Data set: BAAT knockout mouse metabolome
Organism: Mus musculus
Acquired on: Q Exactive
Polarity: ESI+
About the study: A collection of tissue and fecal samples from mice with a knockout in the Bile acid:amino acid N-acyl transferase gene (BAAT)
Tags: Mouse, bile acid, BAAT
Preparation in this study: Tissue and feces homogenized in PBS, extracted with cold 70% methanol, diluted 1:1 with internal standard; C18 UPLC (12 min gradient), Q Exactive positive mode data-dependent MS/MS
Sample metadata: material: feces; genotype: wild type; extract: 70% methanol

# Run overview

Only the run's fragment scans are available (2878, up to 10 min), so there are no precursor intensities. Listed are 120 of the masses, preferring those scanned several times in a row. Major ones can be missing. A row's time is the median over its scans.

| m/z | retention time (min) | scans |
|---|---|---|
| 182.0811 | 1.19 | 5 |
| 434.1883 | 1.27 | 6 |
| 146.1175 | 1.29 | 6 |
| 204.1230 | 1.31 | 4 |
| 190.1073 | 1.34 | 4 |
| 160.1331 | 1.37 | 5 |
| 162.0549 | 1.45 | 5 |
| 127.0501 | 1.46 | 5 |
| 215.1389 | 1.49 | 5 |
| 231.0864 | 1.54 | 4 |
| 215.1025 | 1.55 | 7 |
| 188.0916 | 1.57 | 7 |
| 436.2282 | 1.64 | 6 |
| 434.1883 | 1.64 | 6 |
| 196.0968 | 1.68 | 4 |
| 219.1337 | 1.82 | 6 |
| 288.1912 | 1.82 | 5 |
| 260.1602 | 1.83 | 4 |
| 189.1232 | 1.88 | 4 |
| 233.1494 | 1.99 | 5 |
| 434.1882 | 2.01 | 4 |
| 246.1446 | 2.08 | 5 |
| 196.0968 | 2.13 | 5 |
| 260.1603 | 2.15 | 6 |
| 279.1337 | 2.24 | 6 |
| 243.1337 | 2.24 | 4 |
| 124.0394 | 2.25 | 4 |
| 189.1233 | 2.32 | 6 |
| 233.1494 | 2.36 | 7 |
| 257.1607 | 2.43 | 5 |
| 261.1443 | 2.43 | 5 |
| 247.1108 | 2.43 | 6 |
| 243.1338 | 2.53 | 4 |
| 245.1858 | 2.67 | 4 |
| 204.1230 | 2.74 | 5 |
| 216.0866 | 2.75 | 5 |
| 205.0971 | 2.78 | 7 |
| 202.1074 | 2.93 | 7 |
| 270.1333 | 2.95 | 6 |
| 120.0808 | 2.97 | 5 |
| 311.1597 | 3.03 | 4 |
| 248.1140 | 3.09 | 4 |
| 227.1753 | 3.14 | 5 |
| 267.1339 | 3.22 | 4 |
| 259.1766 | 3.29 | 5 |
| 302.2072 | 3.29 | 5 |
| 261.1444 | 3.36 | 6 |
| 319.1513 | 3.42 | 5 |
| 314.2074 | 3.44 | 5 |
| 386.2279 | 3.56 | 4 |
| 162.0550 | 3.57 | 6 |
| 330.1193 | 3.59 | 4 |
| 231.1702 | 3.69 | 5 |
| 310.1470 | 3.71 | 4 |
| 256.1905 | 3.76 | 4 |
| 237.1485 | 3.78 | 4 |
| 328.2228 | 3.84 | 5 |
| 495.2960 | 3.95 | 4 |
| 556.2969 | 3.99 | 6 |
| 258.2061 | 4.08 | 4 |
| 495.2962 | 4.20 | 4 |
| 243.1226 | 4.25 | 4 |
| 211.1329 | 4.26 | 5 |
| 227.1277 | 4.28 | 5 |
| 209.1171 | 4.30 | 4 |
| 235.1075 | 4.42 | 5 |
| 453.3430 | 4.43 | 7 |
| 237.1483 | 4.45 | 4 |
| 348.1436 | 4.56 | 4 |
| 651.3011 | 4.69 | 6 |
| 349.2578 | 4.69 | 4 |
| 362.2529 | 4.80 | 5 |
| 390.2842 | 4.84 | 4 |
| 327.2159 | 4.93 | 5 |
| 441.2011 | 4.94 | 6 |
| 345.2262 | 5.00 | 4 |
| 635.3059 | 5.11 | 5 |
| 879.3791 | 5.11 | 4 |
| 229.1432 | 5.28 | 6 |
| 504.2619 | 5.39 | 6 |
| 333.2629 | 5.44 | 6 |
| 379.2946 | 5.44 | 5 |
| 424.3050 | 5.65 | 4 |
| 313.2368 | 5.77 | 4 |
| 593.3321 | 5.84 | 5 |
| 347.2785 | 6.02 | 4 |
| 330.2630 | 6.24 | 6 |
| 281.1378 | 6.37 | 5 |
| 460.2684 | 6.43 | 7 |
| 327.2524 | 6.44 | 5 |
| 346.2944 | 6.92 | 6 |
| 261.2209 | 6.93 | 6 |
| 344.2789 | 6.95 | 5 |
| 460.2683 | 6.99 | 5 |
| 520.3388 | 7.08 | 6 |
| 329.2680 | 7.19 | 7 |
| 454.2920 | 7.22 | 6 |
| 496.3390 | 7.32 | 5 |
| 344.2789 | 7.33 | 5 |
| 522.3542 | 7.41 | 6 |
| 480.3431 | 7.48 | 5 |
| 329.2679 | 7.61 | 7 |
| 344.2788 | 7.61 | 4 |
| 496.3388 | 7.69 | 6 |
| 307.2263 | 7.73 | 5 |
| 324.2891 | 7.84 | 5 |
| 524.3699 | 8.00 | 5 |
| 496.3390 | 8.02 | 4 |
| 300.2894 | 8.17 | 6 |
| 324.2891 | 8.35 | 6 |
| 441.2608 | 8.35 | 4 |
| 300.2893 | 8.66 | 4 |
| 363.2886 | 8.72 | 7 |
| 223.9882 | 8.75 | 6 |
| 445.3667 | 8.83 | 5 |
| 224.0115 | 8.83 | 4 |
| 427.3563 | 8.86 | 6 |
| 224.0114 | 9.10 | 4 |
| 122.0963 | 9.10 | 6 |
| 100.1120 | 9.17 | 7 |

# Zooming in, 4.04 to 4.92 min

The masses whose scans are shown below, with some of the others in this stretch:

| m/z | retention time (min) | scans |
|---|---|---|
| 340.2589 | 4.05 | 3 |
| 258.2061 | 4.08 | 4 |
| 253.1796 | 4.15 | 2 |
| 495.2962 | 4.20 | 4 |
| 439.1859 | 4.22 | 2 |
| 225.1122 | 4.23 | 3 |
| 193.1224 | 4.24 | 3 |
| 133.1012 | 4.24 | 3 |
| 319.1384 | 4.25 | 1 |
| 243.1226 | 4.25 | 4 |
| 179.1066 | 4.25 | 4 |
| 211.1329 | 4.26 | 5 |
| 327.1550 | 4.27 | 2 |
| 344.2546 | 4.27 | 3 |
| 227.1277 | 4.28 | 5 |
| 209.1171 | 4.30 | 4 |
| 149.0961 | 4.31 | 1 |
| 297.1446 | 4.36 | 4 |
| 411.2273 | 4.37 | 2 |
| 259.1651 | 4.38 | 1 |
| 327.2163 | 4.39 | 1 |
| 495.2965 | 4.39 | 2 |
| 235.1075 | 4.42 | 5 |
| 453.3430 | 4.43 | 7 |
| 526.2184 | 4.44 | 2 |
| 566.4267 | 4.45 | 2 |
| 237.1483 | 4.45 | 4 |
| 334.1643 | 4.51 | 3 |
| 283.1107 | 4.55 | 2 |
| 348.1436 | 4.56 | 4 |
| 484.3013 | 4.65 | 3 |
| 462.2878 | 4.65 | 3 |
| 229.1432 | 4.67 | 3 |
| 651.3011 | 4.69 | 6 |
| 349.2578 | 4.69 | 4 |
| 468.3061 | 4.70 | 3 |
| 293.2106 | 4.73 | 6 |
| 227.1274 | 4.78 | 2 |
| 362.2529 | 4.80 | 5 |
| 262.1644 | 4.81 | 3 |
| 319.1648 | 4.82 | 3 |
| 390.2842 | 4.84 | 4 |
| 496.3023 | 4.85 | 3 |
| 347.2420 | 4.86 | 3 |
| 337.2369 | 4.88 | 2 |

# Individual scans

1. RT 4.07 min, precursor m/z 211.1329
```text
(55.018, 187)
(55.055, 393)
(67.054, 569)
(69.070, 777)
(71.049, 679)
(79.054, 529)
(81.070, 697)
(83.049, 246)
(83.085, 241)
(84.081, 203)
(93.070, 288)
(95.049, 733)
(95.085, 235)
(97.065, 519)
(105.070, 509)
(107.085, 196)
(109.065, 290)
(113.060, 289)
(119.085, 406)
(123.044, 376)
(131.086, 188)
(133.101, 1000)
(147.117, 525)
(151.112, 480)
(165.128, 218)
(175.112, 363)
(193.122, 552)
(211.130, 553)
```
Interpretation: Losses from the precursor: H2O to 193.122, 2 H2O to 175.112, C2H4O2 to 151.112, CH2O2 + H2O to 147.117. Low-mass fragments fit 165.128 C11H17O+, 151.112 C10H15O+, 147.117 C11H15+, 133.101 C10H13+, 123.044 C7H7O2+, 119.085 C9H11+, 113.060 C6H9O2+, 109.065 C7H9O+, 107.085 C8H11+, 105.070 C8H9+, 97.065 C6H9O+, 95.085 C7H11+, 95.049 C6H7O+, 93.070 C7H9+, 83.085 C6H11+, 83.049 C5H7O+, 81.070 C6H9+, 79.054 C6H7+, 71.049 C4H7O+, 69.070 C5H9+, 67.054 C5H7+, 55.055 C4H7+, 55.018 C3H3O+.

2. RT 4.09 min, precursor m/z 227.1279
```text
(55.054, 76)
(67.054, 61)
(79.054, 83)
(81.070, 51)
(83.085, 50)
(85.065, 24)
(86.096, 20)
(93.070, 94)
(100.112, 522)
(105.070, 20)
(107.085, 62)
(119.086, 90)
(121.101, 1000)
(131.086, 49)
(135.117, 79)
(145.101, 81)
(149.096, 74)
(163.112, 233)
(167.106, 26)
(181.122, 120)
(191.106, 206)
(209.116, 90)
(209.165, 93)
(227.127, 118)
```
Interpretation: Likely formula C12H18O4 ([M+H]+, ion C12H19O4+).
Peaks: 55.054 = C4H7+ | 67.054 = C5H7+ | 79.054 = C6H7+ | 81.070 = C6H9+ | 83.085 = C6H11+ | 93.070 = C7H9+ | 107.085 = C8H11+ | 119.086 = C9H11+ | 121.101 = C9H13+ | 131.086 = C10H11+ | 135.117 = C10H15+ | 145.101 = C11H13+ | 149.096 = C10H13O+ | 163.112 = C11H15O+ | 181.122 = C11H17O2+ | 191.106 = C12H15O2+ | 209.116 = C12H17O3+ | 227.127 = C12H19O4+ (precursor)
Candidates for C12H18O4 [M+H]+, with the chance of each: 12-hydroxyjasmonic acid, O=C(O)CC1CCC(=O)C1CC=CCCO (14%) | 5-[4-(5-oxooxolan-2-yl)butyl]oxolan-2-one, O=C1CCC(CCCCC2CCC(=O)O2)O1 (14%) | none of these (72%)

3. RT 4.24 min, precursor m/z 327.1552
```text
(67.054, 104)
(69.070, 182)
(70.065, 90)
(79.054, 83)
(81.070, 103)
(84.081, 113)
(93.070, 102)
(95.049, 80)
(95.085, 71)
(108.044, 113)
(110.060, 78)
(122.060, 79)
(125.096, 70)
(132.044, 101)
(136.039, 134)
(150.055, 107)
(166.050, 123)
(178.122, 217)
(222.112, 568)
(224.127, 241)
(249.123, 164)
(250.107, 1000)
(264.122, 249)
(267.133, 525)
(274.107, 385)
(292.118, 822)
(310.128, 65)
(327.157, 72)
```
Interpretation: Likely formula C15H22N2O6 ([M+H]+, ion C15H23N2O6+).
Peaks: 67.054 = C5H7+ | 69.070 = C5H9+ | 70.065 = C4H8N+ | 79.054 = C6H7+ | 81.070 = C6H9+ | 84.081 = C5H10N+ | 93.070 = C7H9+ | 95.049 = C6H7O+ | 95.085 = C7H11+ | 108.044 = C6H6NO+ | 110.060 = C6H8NO+ | 122.060 = C7H8NO+ | 125.096 = C8H13O+ | 132.044 = C8H6NO+ | 136.039 = C7H6NO2+ | 150.055 = C8H8NO2+ | 166.050 = C8H8NO3+ | 178.122 = C11H16NO+ | 222.112 = C12H16NO3+ | 224.127 = C12H18NO3+ | 249.123 = C13H17N2O3+ | 250.107 = C13H16NO4+ | 264.122 = C14H18NO4+ | 267.133 = C13H19N2O4+ | 274.107 = C15H16NO4+ | 292.118 = C15H18NO5+ | 310.128 = C15H20NO6+ | 327.157 = C15H23N2O6+ (precursor)

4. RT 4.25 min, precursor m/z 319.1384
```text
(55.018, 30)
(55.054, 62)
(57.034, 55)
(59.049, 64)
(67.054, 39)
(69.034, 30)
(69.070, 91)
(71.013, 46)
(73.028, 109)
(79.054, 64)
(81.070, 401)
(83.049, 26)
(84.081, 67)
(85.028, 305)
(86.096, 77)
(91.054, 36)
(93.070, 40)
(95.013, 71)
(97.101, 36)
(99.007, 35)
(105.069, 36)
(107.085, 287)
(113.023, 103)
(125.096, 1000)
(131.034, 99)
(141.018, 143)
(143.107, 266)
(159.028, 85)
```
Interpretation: The ion is C14H23O8+.
Peaks: 55.054 = C4H7+ | 57.034 = C3H5O+ | 59.049 = C3H7O+ | 69.070 = C5H9+ | 71.013 = C3H3O2+ | 73.028 = C3H5O2+ | 79.054 = C6H7+ | 81.070 = C6H9+ | 85.028 = C4H5O2+ | 93.070 = C7H9+ | 95.013 = C5H3O2+ | 107.085 = C8H11+ | 113.023 = C5H5O3+ | 125.096 = C8H13O+ | 131.034 = C5H7O4+ | 141.018 = C6H5O4+ | 143.107 = C8H15O2+ | 159.028 = C6H7O5+

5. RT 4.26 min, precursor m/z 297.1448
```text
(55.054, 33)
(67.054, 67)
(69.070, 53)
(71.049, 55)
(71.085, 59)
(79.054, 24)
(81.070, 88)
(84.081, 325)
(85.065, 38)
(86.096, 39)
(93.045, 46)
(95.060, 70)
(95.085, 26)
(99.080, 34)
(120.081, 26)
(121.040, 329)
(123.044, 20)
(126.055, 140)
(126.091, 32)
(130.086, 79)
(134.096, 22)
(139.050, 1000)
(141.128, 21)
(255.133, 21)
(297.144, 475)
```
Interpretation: Ion formula probably C14H21N2O5+.
Peaks: 67.054 = C5H7+ | 69.070 = C5H9+ | 71.049 = C4H7O+ | 71.085 = C5H11+ | 81.070 = C6H9+ | 84.081 = C5H10N+ | 93.045 = C5H5N2+ | 95.060 = C5H7N2+ | 121.040 = C6H5N2O+ | 126.055 = C6H8NO2+ | 130.086 = C6H12NO2+ | 139.050 = C6H7N2O2+ | 297.144 = C14H21N2O5+ (precursor)

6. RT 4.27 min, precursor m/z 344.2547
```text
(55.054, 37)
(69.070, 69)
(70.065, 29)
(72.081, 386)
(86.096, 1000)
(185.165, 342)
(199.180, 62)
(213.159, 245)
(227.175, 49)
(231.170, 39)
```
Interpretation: Likely formula C17H33N3O4 ([M+H]+, ion C17H34N3O4+).
Peaks: 69.070 = C5H9+ | 72.081 = C4H10N+ | 86.096 = C5H12N+ | 185.165 = C10H21N2O+ | 199.180 = C11H23N2O+ | 213.159 = C11H21N2O2+ | 227.175 = C12H23N2O2+
Candidates for C17H33N3O4 [M+H]+, with the chance of each: Val-Ile-Ile, CCC(C)C(NC(=O)C(NC(=O)C(N)C(C)C)C(C)CC)C(=O)O (6%) | Val-Ile-Leu, CCC(C)C(NC(=O)C(N)C(C)C)C(=O)NC(CC(C)C)C(=O)O (4%) | Val-Leu-Ile, CCC(C)C(NC(=O)C(CC(C)C)NC(=O)C(N)C(C)C)C(=O)O (3%) | none of these (87%)

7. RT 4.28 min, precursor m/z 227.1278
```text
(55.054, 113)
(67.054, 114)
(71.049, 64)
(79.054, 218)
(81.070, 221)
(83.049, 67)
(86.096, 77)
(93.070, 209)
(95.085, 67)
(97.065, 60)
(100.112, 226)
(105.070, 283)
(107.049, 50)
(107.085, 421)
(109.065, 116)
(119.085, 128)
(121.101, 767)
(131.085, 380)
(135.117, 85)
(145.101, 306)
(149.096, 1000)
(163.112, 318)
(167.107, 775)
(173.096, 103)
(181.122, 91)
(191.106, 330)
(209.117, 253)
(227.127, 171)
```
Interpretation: Likely formula C12H18O4 ([M+H]+, ion C12H19O4+).
Peaks: 55.054 = C4H7+ | 67.054 = C5H7+ | 71.049 = C4H7O+ | 79.054 = C6H7+ | 81.070 = C6H9+ | 83.049 = C5H7O+ | 93.070 = C7H9+ | 95.085 = C7H11+ | 97.065 = C6H9O+ | 105.070 = C8H9+ | 107.049 = C7H7O+ | 107.085 = C8H11+ | 109.065 = C7H9O+ | 119.085 = C9H11+ | 121.101 = C9H13+ | 131.085 = C10H11+ | 135.117 = C10H15+ | 145.101 = C11H13+ | 149.096 = C10H13O+ | 163.112 = C11H15O+ | 167.107 = C10H15O2+ | 173.096 = C12H13O+ | 181.122 = C11H17O2+ | 191.106 = C12H15O2+ | 209.117 = C12H17O3+ | 227.127 = C12H19O4+ (precursor)

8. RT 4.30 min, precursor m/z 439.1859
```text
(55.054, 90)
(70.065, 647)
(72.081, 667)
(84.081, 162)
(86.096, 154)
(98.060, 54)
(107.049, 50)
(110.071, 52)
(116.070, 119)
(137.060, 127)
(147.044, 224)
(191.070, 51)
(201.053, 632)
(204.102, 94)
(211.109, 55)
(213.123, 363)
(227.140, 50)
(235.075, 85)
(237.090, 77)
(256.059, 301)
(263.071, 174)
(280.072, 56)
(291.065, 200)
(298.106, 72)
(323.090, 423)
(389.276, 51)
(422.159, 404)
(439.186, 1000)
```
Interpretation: Likely formula C24H26N2O6 ([M+H]+, ion C24H27N2O6+). This scan alone may not settle the call.
Peaks: 55.054 = C4H7+ | 70.065 = C4H8N+ | 72.081 = C4H10N+ | 84.081 = C5H10N+ | 86.096 = C5H12N+ | 98.060 = C5H8NO+ | 107.049 = C7H7O+ | 116.070 = C5H10NO2+ | 137.060 = C8H9O2+ | 147.044 = C9H7O2+ | 191.070 = C11H11O3+ | 204.102 = C12H14NO2+ | 213.123 = C10H17N2O3+ | 235.075 = C16H11O2+ | 237.090 = C16H13O2+ | 256.059 = C14H10NO4+ | 263.071 = C17H11O3+ | 291.065 = C18H11O4+ | 298.106 = C17H16NO4+ | 323.090 = C19H15O5+ | 422.159 = C24H24NO6+ | 439.186 = C24H27N2O6+ (precursor)

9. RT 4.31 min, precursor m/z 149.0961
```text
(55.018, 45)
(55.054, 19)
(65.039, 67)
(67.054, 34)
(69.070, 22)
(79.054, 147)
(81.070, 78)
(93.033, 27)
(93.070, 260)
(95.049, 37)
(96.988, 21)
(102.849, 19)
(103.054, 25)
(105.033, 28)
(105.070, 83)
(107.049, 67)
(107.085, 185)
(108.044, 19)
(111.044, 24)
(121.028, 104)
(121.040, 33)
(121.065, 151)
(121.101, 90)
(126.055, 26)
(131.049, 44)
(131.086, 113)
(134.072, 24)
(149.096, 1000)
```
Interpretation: The ion is C10H13O+. Possibly formed in the source.
Peaks: 55.018 = C3H3O+ | 55.054 = C4H7+ | 65.039 = C5H5+ | 67.054 = C5H7+ | 69.070 = C5H9+ | 79.054 = C6H7+ | 81.070 = C6H9+ | 93.033 = C6H5O+ | 93.070 = C7H9+ | 95.049 = C6H7O+ | 103.054 = C8H7+ | 105.033 = C7H5O+ | 105.070 = C8H9+ | 107.049 = C7H7O+ | 107.085 = C8H11+ | 121.065 = C8H9O+ | 121.101 = C9H13+ | 131.086 = C10H11+ | 149.096 = C10H13O+ (precursor)

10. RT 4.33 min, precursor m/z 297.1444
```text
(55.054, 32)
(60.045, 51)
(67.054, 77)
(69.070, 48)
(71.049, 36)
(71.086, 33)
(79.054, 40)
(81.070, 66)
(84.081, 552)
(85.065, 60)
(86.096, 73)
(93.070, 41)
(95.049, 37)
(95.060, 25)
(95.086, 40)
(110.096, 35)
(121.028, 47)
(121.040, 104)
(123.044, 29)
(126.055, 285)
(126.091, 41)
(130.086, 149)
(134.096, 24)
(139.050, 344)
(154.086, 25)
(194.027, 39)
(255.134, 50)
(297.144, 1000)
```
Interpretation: Ion formula probably C14H21N2O5+.
Peaks: 55.054 = C4H7+ | 60.045 = C2H6NO+ | 67.054 = C5H7+ | 69.070 = C5H9+ | 71.049 = C4H7O+ | 71.086 = C5H11+ | 79.054 = C6H7+ | 81.070 = C6H9+ | 84.081 = C5H10N+ | 85.065 = C5H9O+ | 86.096 = C5H12N+ | 93.070 = C7H9+ | 95.049 = C6H7O+ | 95.060 = C5H7N2+ | 95.086 = C7H11+ | 110.096 = C7H12N+ | 121.028 = C7H5O2+ | 121.040 = C6H5N2O+ | 126.055 = C6H8NO2+ | 126.091 = C7H12NO+ | 130.086 = C6H12NO2+ | 134.096 = C9H12N+ | 139.050 = C6H7N2O2+ | 154.086 = C8H12NO2+ | 255.134 = C12H19N2O4+ | 297.144 = C14H21N2O5+ (precursor)

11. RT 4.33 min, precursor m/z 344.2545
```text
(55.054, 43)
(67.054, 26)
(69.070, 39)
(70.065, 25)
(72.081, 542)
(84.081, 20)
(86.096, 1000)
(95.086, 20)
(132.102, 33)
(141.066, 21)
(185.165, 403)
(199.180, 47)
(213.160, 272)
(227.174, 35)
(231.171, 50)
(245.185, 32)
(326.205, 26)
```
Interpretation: Likely formula C17H33N3O4 ([M+H]+, ion C17H34N3O4+).
Peaks: 55.054 = C4H7+ | 72.081 = C4H10N+ | 86.096 = C5H12N+ | 185.165 = C10H21N2O+ | 199.180 = C11H23N2O+ | 213.160 = C11H21N2O2+ | 231.171 = C11H23N2O3+
Candidates for C17H33N3O4 [M+H]+, with the chance of each: Val-Ile-Ile, CCC(C)C(NC(=O)C(NC(=O)C(N)C(C)C)C(C)CC)C(=O)O (6%) | Val-Ile-Leu, CCC(C)C(NC(=O)C(N)C(C)C)C(=O)NC(CC(C)C)C(=O)O (4%) | Val-Leu-Ile, CCC(C)C(NC(=O)C(CC(C)C)NC(=O)C(N)C(C)C)C(=O)O (3%) | none of these (87%)

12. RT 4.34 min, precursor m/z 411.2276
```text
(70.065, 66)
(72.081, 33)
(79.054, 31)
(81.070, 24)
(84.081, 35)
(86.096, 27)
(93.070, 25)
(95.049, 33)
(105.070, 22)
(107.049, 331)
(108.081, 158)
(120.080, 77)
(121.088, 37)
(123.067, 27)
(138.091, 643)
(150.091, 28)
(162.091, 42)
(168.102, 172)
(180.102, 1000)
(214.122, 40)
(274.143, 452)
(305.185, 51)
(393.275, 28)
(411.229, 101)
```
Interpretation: Likely formula C24H30N2O4 ([M+H]+, ion C24H31N2O4+).
Peaks: 70.065 = C4H8N+ | 107.049 = C7H7O+ | 108.081 = C7H10N+ | 120.080 = C8H10N+ | 138.091 = C8H12NO+ | 162.091 = C10H12NO+ | 168.102 = C9H14NO2+ | 180.102 = C10H14NO2+ | 274.143 = C16H20NO3+ | 305.185 = C17H25N2O3+ | 411.229 = C24H31N2O4+ (precursor)

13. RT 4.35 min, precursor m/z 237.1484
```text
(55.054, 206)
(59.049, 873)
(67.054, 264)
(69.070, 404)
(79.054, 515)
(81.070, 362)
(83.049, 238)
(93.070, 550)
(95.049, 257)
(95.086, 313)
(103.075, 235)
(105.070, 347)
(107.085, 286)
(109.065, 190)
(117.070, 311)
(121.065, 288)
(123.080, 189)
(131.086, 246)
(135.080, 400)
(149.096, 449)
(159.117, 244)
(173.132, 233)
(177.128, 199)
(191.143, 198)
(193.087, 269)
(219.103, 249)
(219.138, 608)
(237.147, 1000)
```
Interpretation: Likely formula C14H20O3 ([M+H]+, ion C14H21O3+).
Peaks: 55.054 = C4H7+ | 59.049 = C3H7O+ | 67.054 = C5H7+ | 69.070 = C5H9+ | 79.054 = C6H7+ | 81.070 = C6H9+ | 83.049 = C5H7O+ | 93.070 = C7H9+ | 95.049 = C6H7O+ | 95.086 = C7H11+ | 103.075 = C5H11O2+ | 105.070 = C8H9+ | 107.085 = C8H11+ | 109.065 = C7H9O+ | 117.070 = C9H9+ | 121.065 = C8H9O+ | 123.080 = C8H11O+ | 131.086 = C10H11+ | 135.080 = C9H11O+ | 149.096 = C10H13O+ | 159.117 = C12H15+ | 173.132 = C13H17+ | 177.128 = C12H17O+ | 191.143 = C13H19O+ | 219.138 = C14H19O2+ | 237.147 = C14H21O3+ (precursor)
Candidates for C14H20O3 [M+H]+, with the chance of each: CCCC=CC=CC1CCC(=O)C(O)=C1CO (6%) | CCCC=CC=CC1=C(CO)C(=O)CC(O)C1 (5%) | foedanolide, CCCCC1C(=O)C(C)=C(C)C12CCC(=O)O2 (3%) | none of these (86%)

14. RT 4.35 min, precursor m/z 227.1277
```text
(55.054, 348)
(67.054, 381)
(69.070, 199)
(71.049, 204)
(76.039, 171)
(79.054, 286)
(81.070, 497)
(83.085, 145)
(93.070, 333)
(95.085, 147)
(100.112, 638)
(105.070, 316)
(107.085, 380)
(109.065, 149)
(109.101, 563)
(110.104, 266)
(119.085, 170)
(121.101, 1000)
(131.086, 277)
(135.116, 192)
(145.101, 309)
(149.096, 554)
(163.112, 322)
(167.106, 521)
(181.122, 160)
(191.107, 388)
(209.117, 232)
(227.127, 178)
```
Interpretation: Losses from the precursor: 2 H2O to 191.107, C2H4O2 to 167.106, CH2O2 + H2O to 163.112, C6H10O4 to 81.070. Low-mass fragments fit 163.112 C11H15O+, 149.096 C10H13O+, 135.116 C10H15+, 121.101 C9H13+, 119.085 C9H11+, 109.101 C8H13+, 109.065 C7H9O+, 107.085 C8H11+, 105.070 C8H9+, 95.085 C7H11+, 93.070 C7H9+, 83.085 C6H11+, 81.070 C6H9+, 79.054 C6H7+, 76.039 C2H6NO2+, 71.049 C4H7O+, 69.070 C5H9+, 67.054 C5H7+, 55.054 C4H7+.

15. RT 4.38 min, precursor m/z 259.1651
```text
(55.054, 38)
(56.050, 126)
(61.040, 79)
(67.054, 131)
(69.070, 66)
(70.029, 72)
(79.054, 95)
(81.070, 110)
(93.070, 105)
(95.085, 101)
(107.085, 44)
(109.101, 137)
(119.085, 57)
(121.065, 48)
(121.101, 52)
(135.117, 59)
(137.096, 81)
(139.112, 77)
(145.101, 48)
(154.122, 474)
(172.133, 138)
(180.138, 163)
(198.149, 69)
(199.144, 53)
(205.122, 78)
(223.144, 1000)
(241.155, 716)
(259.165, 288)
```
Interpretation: Likely formula C12H22N2O4 ([M+H]+, ion C12H23N2O4+).
Peaks: 56.050 = C3H6N+ | 67.054 = C5H7+ | 69.070 = C5H9+ | 70.029 = C3H4NO+ | 79.054 = C6H7+ | 81.070 = C6H9+ | 93.070 = C7H9+ | 95.085 = C7H11+ | 107.085 = C8H11+ | 109.101 = C8H13+ | 119.085 = C9H11+ | 121.065 = C8H9O+ | 121.101 = C9H13+ | 135.117 = C10H15+ | 137.096 = C9H13O+ | 139.112 = C9H15O+ | 145.101 = C11H13+ | 154.122 = C9H16NO+ | 172.133 = C9H18NO2+ | 180.138 = C11H18NO+ | 198.149 = C11H20NO2+ | 199.144 = C10H19N2O2+ | 223.144 = C12H19N2O2+ | 241.155 = C12H21N2O3+ | 259.165 = C12H23N2O4+ (precursor)
Candidates for C12H22N2O4 [M+H]+, with the chance of each: O=C(O)CCCCCCCC1NC(=O)NC1CO (in silico) (13%) | none of these (87%)

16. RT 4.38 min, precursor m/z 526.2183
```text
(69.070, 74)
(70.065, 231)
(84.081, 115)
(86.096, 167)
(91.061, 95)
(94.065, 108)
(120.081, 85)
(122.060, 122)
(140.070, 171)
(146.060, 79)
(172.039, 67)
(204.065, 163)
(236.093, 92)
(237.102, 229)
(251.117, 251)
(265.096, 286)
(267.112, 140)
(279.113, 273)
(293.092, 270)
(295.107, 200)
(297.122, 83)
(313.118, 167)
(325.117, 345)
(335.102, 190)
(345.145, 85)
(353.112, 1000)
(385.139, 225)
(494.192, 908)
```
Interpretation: Losses from the precursor: CH4O to 494.192. Low-mass fragments fit 140.070 C7H10NO2+, 122.060 C7H8NO+, 120.081 C8H10N+, 94.065 C6H8N+, 86.096 C5H12N+, 84.081 C5H10N+, 70.065 C4H8N+, 69.070 C5H9+. Often a marker: 86.096 (leucine or isoleucine immonium), 70.065 (proline immonium); isomers are possible.

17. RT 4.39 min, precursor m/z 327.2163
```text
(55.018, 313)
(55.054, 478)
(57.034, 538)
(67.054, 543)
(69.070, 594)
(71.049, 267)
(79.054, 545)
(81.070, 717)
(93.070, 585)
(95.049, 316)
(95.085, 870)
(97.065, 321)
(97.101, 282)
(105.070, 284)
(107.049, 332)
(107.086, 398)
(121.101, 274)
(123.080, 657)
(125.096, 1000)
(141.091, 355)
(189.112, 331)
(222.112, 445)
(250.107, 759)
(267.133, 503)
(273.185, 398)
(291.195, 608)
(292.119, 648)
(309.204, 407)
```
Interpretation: Losses from the precursor: 2 H2O to 291.195, 3 H2O to 273.185. Low-mass fragments fit 141.091 C8H13O2+, 125.096 C8H13O+, 123.080 C8H11O+, 121.101 C9H13+, 107.086 C8H11+, 107.049 C7H7O+, 105.070 C8H9+, 97.101 C7H13+, 97.065 C6H9O+, 95.085 C7H11+, 95.049 C6H7O+, 93.070 C7H9+, 81.070 C6H9+, 79.054 C6H7+, 71.049 C4H7O+, 69.070 C5H9+, 67.054 C5H7+, 57.034 C3H5O+, 55.054 C4H7+, 55.018 C3H3O+.

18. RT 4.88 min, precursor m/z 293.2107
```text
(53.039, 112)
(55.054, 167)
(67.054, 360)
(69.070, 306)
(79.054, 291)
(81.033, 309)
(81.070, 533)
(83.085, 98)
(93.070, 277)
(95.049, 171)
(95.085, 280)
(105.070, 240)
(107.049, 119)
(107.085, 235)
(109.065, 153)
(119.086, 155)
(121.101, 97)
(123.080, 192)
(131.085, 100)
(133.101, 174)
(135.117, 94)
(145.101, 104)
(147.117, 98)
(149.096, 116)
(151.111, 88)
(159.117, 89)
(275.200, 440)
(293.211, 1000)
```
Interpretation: The ion is C18H29O3+. Likely class: Fatty Acyls.
Peaks: 53.039 = C4H5+ | 55.054 = C4H7+ | 67.054 = C5H7+ | 69.070 = C5H9+ | 79.054 = C6H7+ | 81.033 = C5H5O+ | 81.070 = C6H9+ | 83.085 = C6H11+ | 93.070 = C7H9+ | 95.049 = C6H7O+ | 95.085 = C7H11+ | 105.070 = C8H9+ | 107.049 = C7H7O+ | 107.085 = C8H11+ | 109.065 = C7H9O+ | 119.086 = C9H11+ | 121.101 = C9H13+ | 123.080 = C8H11O+ | 131.085 = C10H11+ | 133.101 = C10H13+ | 135.117 = C10H15+ | 145.101 = C11H13+ | 147.117 = C11H15+ | 149.096 = C10H13O+ | 151.111 = C10H15O+ | 159.117 = C12H15+ | 275.200 = C18H27O2+ | 293.211 = C18H29O3+ (precursor)

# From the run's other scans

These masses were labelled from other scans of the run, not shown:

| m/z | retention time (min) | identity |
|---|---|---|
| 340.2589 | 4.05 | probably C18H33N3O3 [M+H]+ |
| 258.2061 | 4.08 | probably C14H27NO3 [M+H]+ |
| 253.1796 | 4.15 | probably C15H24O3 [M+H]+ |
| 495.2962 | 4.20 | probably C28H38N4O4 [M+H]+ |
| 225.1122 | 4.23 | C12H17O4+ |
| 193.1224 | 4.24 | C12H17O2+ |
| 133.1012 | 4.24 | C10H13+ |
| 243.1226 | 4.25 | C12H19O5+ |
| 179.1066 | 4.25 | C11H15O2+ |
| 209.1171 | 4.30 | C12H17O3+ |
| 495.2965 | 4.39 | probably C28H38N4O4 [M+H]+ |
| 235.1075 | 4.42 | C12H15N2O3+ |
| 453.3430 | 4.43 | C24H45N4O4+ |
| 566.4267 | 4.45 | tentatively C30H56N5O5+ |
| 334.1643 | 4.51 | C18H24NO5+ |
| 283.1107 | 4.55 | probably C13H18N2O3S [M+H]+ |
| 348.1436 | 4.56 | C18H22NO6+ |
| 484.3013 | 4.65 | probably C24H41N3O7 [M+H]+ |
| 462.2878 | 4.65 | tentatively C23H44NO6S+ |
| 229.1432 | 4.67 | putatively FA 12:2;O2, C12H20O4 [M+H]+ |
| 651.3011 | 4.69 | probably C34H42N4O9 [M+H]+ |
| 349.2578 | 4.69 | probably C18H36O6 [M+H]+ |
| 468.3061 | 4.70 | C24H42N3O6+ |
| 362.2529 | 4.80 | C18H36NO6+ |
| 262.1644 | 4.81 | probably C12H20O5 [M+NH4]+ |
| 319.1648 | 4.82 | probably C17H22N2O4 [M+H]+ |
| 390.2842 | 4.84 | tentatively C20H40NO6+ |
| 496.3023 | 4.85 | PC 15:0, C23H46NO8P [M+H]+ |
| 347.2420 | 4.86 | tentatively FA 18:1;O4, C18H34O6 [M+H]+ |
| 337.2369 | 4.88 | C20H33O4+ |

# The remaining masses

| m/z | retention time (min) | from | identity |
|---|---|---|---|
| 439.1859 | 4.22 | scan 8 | probably C24H26N2O6 [M+H]+ |
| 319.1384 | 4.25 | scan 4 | C14H23O8+ |
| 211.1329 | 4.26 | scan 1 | unknown |
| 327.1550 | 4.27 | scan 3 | probably C15H22N2O6 [M+H]+ |
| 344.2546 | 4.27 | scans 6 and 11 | probably C17H33N3O4 [M+H]+ |
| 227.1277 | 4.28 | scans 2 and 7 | probably C12H18O4 [M+H]+ |
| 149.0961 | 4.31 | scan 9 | C10H13O+ |
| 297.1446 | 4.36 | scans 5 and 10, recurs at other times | tentatively C14H21N2O5+ (perhaps background, or a peak's tail) |
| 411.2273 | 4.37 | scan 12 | probably C24H30N2O4 [M+H]+ |
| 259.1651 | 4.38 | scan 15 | probably C12H22N2O4 [M+H]+ |
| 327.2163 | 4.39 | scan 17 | unknown |
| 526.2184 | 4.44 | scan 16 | unknown |
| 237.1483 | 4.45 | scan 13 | probably C14H20O3 [M+H]+ |
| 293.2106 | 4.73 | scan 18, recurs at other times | C18H29O3+ (perhaps background, or a peak's tail) |
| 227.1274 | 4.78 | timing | probably [M+H-H2O]+ of the molecule that gives 262.1644 (C12H20O5) |

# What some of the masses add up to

- At 4.81 min, 2 masses probably come from one molecule, C12H20O5: 262.1644 [M+NH4]+ and 227.1274 [M+H-H2O]+.